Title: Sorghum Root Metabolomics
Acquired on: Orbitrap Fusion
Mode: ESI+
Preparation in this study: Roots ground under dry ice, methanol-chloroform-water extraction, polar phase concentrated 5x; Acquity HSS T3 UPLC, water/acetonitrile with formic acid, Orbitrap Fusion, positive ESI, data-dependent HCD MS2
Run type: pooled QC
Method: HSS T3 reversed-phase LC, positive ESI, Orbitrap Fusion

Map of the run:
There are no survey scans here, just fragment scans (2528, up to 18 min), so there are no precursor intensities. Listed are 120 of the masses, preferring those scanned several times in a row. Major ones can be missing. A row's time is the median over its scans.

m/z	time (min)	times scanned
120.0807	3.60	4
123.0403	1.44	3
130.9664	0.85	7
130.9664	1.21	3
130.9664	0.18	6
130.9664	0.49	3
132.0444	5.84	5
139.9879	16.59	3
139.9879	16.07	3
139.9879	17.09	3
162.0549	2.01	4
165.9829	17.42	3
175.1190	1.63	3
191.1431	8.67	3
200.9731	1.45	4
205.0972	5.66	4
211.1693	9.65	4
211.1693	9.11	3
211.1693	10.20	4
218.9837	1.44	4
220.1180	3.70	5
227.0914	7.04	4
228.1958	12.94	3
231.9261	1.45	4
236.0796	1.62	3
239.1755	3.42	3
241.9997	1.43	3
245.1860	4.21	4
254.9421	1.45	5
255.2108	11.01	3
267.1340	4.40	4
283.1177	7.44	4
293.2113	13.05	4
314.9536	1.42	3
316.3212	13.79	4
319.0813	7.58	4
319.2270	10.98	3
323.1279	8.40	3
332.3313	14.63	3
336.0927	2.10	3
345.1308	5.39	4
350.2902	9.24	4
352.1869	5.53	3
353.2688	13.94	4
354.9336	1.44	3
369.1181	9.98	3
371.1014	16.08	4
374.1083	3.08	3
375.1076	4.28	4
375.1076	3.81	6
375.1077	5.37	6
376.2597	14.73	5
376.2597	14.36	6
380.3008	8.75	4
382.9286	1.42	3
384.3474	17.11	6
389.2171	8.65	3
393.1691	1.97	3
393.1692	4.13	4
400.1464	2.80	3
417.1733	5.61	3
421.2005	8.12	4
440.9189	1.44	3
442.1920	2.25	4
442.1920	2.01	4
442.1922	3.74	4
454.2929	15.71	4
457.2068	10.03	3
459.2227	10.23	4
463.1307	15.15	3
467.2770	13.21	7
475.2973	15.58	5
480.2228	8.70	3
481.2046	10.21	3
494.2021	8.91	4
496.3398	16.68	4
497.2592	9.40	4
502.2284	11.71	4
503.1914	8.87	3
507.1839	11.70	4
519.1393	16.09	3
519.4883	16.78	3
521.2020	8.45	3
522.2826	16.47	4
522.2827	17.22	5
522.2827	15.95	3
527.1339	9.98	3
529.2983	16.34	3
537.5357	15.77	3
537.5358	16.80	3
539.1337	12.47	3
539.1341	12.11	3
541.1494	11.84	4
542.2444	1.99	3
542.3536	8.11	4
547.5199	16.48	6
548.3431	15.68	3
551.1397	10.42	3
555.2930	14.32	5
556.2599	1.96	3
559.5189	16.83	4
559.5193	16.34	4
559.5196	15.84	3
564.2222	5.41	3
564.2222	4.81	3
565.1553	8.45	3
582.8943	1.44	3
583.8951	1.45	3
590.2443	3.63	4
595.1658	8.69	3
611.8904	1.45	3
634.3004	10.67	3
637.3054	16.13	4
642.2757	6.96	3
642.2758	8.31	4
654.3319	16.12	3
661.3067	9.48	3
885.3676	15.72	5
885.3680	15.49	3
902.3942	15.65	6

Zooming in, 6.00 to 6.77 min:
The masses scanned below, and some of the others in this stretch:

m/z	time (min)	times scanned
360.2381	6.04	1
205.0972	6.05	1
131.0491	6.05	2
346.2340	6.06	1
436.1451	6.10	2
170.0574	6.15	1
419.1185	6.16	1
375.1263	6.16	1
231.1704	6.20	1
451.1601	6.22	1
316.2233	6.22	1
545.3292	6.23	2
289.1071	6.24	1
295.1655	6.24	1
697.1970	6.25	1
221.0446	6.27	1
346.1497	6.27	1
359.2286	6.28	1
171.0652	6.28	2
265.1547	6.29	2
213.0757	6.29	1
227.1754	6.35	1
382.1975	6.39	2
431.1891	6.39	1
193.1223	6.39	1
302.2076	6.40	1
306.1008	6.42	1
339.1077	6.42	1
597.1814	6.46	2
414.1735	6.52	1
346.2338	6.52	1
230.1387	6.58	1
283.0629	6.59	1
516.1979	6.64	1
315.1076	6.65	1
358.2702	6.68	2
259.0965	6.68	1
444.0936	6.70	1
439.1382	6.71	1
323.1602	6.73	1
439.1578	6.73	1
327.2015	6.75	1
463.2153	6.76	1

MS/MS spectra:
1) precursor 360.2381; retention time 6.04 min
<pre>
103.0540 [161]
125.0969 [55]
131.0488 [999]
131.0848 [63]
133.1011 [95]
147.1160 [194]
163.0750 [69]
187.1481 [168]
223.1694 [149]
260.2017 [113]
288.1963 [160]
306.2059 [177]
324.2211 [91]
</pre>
Losses from the precursor: 3 H2O to 306.2059. Low-mass fragments fit 147.1160 C11H15+, 133.1011 C10H13+, 131.0848 C10H11+, 103.0540 C8H7+.

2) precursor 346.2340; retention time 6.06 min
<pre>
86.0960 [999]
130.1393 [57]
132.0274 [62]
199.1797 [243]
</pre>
Likely formula C16H31N3O5 ([M+H]+, ion C16H32N3O5+). A better scan would help confirm this. (p = 0.91).
Peaks: 86.0960 C5H12N+; 199.1797 C11H23N2O+ (C5H9NO4 lost)

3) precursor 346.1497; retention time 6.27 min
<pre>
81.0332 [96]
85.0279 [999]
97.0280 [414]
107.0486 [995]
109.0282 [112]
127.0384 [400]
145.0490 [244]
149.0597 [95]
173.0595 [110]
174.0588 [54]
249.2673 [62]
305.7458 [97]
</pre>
[M+NH4]+ of C15H20O8; a weak lead is O=C(O)CCc1ccc(OC2OC(CO)C(O)C(O)C2O)cc1 or something close to it. (p = 0.57).
Peaks: 81.0332 C5H5O+; 85.0279 C4H5O2+; 97.0280 C5H5O2+; 107.0486 C7H7O+; 109.0282 C6H5O2+; 127.0384 C6H7O3+; 145.0490 C6H9O4+; 149.0597 C9H9O2+ (C6H15NO6 lost); 173.0595 C11H9O2+

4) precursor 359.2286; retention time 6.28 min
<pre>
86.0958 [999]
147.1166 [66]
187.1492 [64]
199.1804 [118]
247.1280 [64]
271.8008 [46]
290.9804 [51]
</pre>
Tentative composition C16H31N4O5+. The call may need more than this one scan. (p = 0.58).
Peaks: 86.0958 C5H12N+; 147.1166 C11H15+; 199.1804 C11H23N2O+ (C5H8N2O4 lost); 247.1280 C10H19N2O5+ (C6H12N2 lost)

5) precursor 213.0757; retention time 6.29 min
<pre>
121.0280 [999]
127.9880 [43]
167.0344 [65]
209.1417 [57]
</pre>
Likely formula C10H12O5 ([M+H]+, ion C10H13O5+). (p = 0.84).
Chance of each structure for C10H12O5 [M+H]+: 2,3-dihydroxypropyl 2-hydroxybenzoate, O=C(OCC(O)CO)c1ccccc1O: 0.28; 2,3-dihydroxypropyl 4-hydroxybenzoate, O=C(OCC(O)CO)c1ccc(O)cc1: 0.08; other: 0.64
Peaks: 121.0280 C7H5O2+ (C3H8O3 lost)

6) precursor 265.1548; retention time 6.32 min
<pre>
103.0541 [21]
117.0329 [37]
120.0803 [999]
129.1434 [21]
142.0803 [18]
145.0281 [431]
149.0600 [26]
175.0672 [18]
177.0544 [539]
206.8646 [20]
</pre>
[M+H]+ of C14H20N2O3; a weak lead is Phenylalanylvaline, CC(C)C(NC(=O)C(N)Cc1ccccc1)C(=O)O or something close to it. (p = 0.50).
Peaks: 120.0803 C8H10N+ (C6H11NO3 lost); 145.0281 C9H5O2+; 177.0544 C10H9O3+ (C4H12N2 lost)

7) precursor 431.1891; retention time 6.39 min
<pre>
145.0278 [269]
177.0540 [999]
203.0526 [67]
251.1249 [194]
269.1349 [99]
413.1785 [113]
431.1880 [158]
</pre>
Likely formula C18H32O10 ([M+Na]+, ion C18H32NaO10+). (p = 0.78).
Peaks: 145.0278 C9H5O2+; 177.0540 C10H9O3+; 203.0526 C6H12NaO6+; 251.1249 C12H20NaO4+ (C6H12O6 lost); 269.1349 C12H22NaO5+ (C6H10O5 lost); 431.1880 C18H32NaO10+ (precursor)

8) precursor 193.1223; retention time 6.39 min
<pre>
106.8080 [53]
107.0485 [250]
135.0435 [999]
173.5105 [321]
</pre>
The ion is C12H17O2+. (p = 0.99).
Peaks: 107.0485 C7H7O+ (C5H10O lost); 135.0435 C8H7O2+ (C4H10 lost)

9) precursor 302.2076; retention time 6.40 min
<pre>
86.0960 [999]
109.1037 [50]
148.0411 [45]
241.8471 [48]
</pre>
Likely formula C14H27N3O4 ([M+H]+, ion C14H28N3O4+). (p = 0.73).
Chance of each structure for C14H27N3O4 [M+H]+: CC(C)CC(N)C(=O)NCC(=O)NC(CC(C)C)C(=O)O: 0.14; Ile-Gly-Ile, CCC(C)C(N)C(=O)NCC(=O)NC(C(=O)O)C(C)CC: 0.05; Leu-Ile-Gly, CCC(C)C(NC(=O)C(N)CC(C)C)C(=O)NCC(=O)O: 0.03; other: 0.78
Peaks: 86.0960 C5H12N+

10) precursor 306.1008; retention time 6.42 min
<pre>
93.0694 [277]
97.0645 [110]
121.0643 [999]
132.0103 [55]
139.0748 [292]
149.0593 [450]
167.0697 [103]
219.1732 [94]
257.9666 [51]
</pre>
Tentative composition C12H20NO6S+. (p = 0.84).
Peaks: 93.0694 C7H9+; 97.0645 C6H9O+; 121.0643 C8H9O+ (C4H11NO5S lost); 132.0103 C4H6NO2S+ (C8H14O4 lost); 139.0748 C8H11O2+ (C4H9NO4S lost); 149.0593 C9H9O2+; 167.0697 C9H11O3+ (C3H9NO3S lost)

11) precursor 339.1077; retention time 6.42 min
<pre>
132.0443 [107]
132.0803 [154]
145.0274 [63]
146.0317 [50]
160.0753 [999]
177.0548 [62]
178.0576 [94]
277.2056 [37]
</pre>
Tentative composition C16H19O8+. The call may need more than this one scan. Much of the strong signal is not assigned to this ion.

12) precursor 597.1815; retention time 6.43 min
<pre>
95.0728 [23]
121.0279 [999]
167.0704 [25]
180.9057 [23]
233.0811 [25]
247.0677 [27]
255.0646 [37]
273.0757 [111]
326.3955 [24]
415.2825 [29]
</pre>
Tentative composition C27H33O15+. (p = 0.85).
Peaks: 121.0279 C7H5O2+; 273.0757 C15H13O5+

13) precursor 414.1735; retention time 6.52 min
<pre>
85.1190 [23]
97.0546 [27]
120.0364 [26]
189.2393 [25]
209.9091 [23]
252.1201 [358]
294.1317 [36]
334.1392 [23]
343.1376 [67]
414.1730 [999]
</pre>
Tentative composition C17H29NNaO9+. (p = 0.68).
Peaks: 252.1201 C11H19NNaO4+ (C6H10O5 lost); 294.1317 C15H20NO5+; 343.1376 C16H23O8+; 414.1730 C17H29NNaO9+ (precursor)

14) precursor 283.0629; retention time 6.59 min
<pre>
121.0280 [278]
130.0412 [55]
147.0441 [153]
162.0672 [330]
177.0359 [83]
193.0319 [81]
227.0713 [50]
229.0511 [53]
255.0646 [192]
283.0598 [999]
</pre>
Likely calcium adduct ion: CaC13H16O3Na+. (p = 0.75)

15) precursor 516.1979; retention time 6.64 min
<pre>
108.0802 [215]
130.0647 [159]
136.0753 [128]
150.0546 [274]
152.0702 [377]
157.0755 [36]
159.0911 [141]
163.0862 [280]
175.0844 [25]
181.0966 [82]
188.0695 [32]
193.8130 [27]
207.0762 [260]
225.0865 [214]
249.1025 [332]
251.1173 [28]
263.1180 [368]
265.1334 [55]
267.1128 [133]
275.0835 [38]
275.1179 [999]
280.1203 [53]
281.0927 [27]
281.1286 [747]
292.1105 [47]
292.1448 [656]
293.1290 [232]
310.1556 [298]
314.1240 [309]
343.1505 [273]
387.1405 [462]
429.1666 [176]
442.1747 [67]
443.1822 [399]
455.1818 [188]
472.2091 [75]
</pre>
Likely formula C25H29N3O9 ([M+H]+, ion C25H30N3O9+). (p = 0.87).
Chance of each structure for C25H29N3O9 [M+H]+: Cc1ncc(COC2OC(CO)C(O)C(O)C2O)c(C2NC(C(=O)O)Cc3c2[nH]c2ccccc32)c1O (in silico): 0.21; other: 0.79
Peaks: 108.0802 C7H10N+; 130.0647 C9H8N+; 136.0753 C8H10NO+; 150.0546 C8H8NO2+; 152.0702 C8H10NO2+; 159.0911 C10H11N2+; 163.0862 C9H11N2O+; 181.0966 C9H13N2O2+; 207.0762 C10H11N2O3+; 225.0865 C10H13N2O4+; 265.1334 C17H17N2O+; 267.1128 C16H15N2O2+; 275.1179 C18H15N2O+; 292.1105 C22H14N+; 292.1448 C20H20O2+•; 310.1556 C20H22O3+•; 343.1505 C18H21N3O4+•; 387.1405 C19H21N3O6+•

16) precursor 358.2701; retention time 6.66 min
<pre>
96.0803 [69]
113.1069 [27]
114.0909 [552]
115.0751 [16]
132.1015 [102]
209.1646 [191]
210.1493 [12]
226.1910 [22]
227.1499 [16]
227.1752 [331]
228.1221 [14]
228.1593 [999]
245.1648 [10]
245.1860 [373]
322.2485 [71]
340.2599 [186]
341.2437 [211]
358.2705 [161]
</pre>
[M+H]+ of C18H35N3O4, probably 6-[6-(6-aminohexanoylamino)hexanoylamino]hexanoic acid, NCCCCCC(=O)NCCCCCC(=O)NCCCCCC(=O)O. (p = 0.71).
Chance of each structure for C18H35N3O4 [M+H]+: 6-[6-(6-aminohexanoylamino)hexanoylamino]hexanoic acid, NCCCCCC(=O)NCCCCCC(=O)NCCCCCC(=O)O: 0.71; other: 0.29
Peaks: 96.0803 C6H10N+; 114.0909 C6H12NO+; 132.1015 C6H14NO2+; 209.1646 C12H21N2O+ (C6H15NO3 lost); 227.1752 C12H23N2O2+ (C6H13NO2 lost); 228.1593 C12H22NO3+ (C6H14N2O lost); 245.1860 C12H25N2O3+ (C6H11NO lost); 322.2485 C18H32N3O2+ (2 H2O lost); 358.2705 C18H36N3O4+ (precursor)

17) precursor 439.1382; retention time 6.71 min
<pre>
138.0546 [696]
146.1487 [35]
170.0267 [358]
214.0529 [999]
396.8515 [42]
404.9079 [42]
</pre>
Candidate ion formulas, none certain: C16H27N2O10S+ 0.68. The first would be C16H26N2O10S as [M+H]+. Under C16H27N2O10S+: assigned ions: 214.0529 C9H12NO3S+, 170.0267 C7H8NO2S+, 138.0546 C7H8NO2+.

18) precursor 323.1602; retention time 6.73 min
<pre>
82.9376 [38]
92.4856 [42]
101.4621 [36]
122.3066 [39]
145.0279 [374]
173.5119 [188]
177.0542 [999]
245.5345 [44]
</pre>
Likely formula C16H22N2O5 ([M+H]+, ion C16H23N2O5+). (p = 0.85).
Chance of each structure for C16H22N2O5 [M+H]+: Feruloyl lysine, COc1cc(C=CC(=O)NCCCCC(N)C(=O)O)ccc1O (in silico): 0.07; COc1cc(C=CC(=O)NC(CCCCN)C(=O)O)ccc1O (in silico): 0.03; other: 0.90
Peaks: 145.0279 C9H5O2+ (C7H18N2O3 lost); 177.0542 C10H9O3+ (C6H14N2O2 lost)

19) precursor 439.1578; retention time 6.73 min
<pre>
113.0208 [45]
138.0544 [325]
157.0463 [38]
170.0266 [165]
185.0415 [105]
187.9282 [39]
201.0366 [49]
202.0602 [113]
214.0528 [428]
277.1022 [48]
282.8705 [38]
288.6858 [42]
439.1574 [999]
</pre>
Likely formula C19H28O10 ([M+Na]+, ion C19H28NaO10+).

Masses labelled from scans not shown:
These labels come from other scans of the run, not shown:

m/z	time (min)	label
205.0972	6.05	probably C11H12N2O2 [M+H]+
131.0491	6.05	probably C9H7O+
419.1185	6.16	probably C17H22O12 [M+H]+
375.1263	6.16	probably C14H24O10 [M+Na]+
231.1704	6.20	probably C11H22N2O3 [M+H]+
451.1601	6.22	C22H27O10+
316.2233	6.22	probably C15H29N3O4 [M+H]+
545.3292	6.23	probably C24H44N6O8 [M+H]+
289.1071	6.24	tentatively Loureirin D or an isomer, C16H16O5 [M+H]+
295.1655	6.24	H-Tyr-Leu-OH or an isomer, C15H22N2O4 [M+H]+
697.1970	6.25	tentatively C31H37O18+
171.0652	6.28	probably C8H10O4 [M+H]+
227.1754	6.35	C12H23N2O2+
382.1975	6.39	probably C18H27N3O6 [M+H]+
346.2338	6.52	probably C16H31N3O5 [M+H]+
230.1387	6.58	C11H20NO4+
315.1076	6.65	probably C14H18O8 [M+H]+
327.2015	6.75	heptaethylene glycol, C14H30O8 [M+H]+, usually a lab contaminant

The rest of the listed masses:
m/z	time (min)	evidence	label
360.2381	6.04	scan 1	not assigned
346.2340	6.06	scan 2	probably C16H31N3O5 [M+H]+
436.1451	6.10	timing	probably [M+NH4]+ of the molecule that gives 419.1185 (C17H22O12)
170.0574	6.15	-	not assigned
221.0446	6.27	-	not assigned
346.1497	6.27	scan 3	tentatively O=C(O)CCc1ccc(OC2OC(CO)C(O)C(O)C2O)cc1 or an isomer, C15H20O8 [M+NH4]+
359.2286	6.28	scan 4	tentatively C16H31N4O5+
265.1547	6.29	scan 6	tentatively Phenylalanylvaline or an isomer, C14H20N2O3 [M+H]+
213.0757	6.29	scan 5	probably C10H12O5 [M+H]+
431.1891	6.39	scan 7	probably C18H32O10 [M+Na]+
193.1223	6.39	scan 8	C12H17O2+
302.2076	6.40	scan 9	probably C14H27N3O4 [M+H]+
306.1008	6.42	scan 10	tentatively C12H20NO6S+
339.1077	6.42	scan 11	tentatively C16H19O8+ (the spectrum may be mixed)
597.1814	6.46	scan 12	tentatively C27H33O15+
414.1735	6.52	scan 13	tentatively C17H29NNaO9+
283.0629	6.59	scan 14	probably a calcium adduct ion
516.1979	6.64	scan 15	probably C25H29N3O9 [M+H]+
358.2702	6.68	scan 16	likely 6-[6-(6-aminohexanoylamino)hexanoylamino]hexanoic acid, C18H35N3O4 [M+H]+, usually a lab contaminant
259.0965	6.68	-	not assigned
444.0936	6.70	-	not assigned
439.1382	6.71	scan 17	not assigned
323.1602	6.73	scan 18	probably C16H22N2O5 [M+H]+
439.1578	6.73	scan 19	probably C19H28O10 [M+Na]+
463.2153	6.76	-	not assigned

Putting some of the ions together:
- At 6.16 min, 2 masses probably come from one molecule, C17H22O12: 419.1185 [M+H]+ and 436.1451 [M+NH4]+.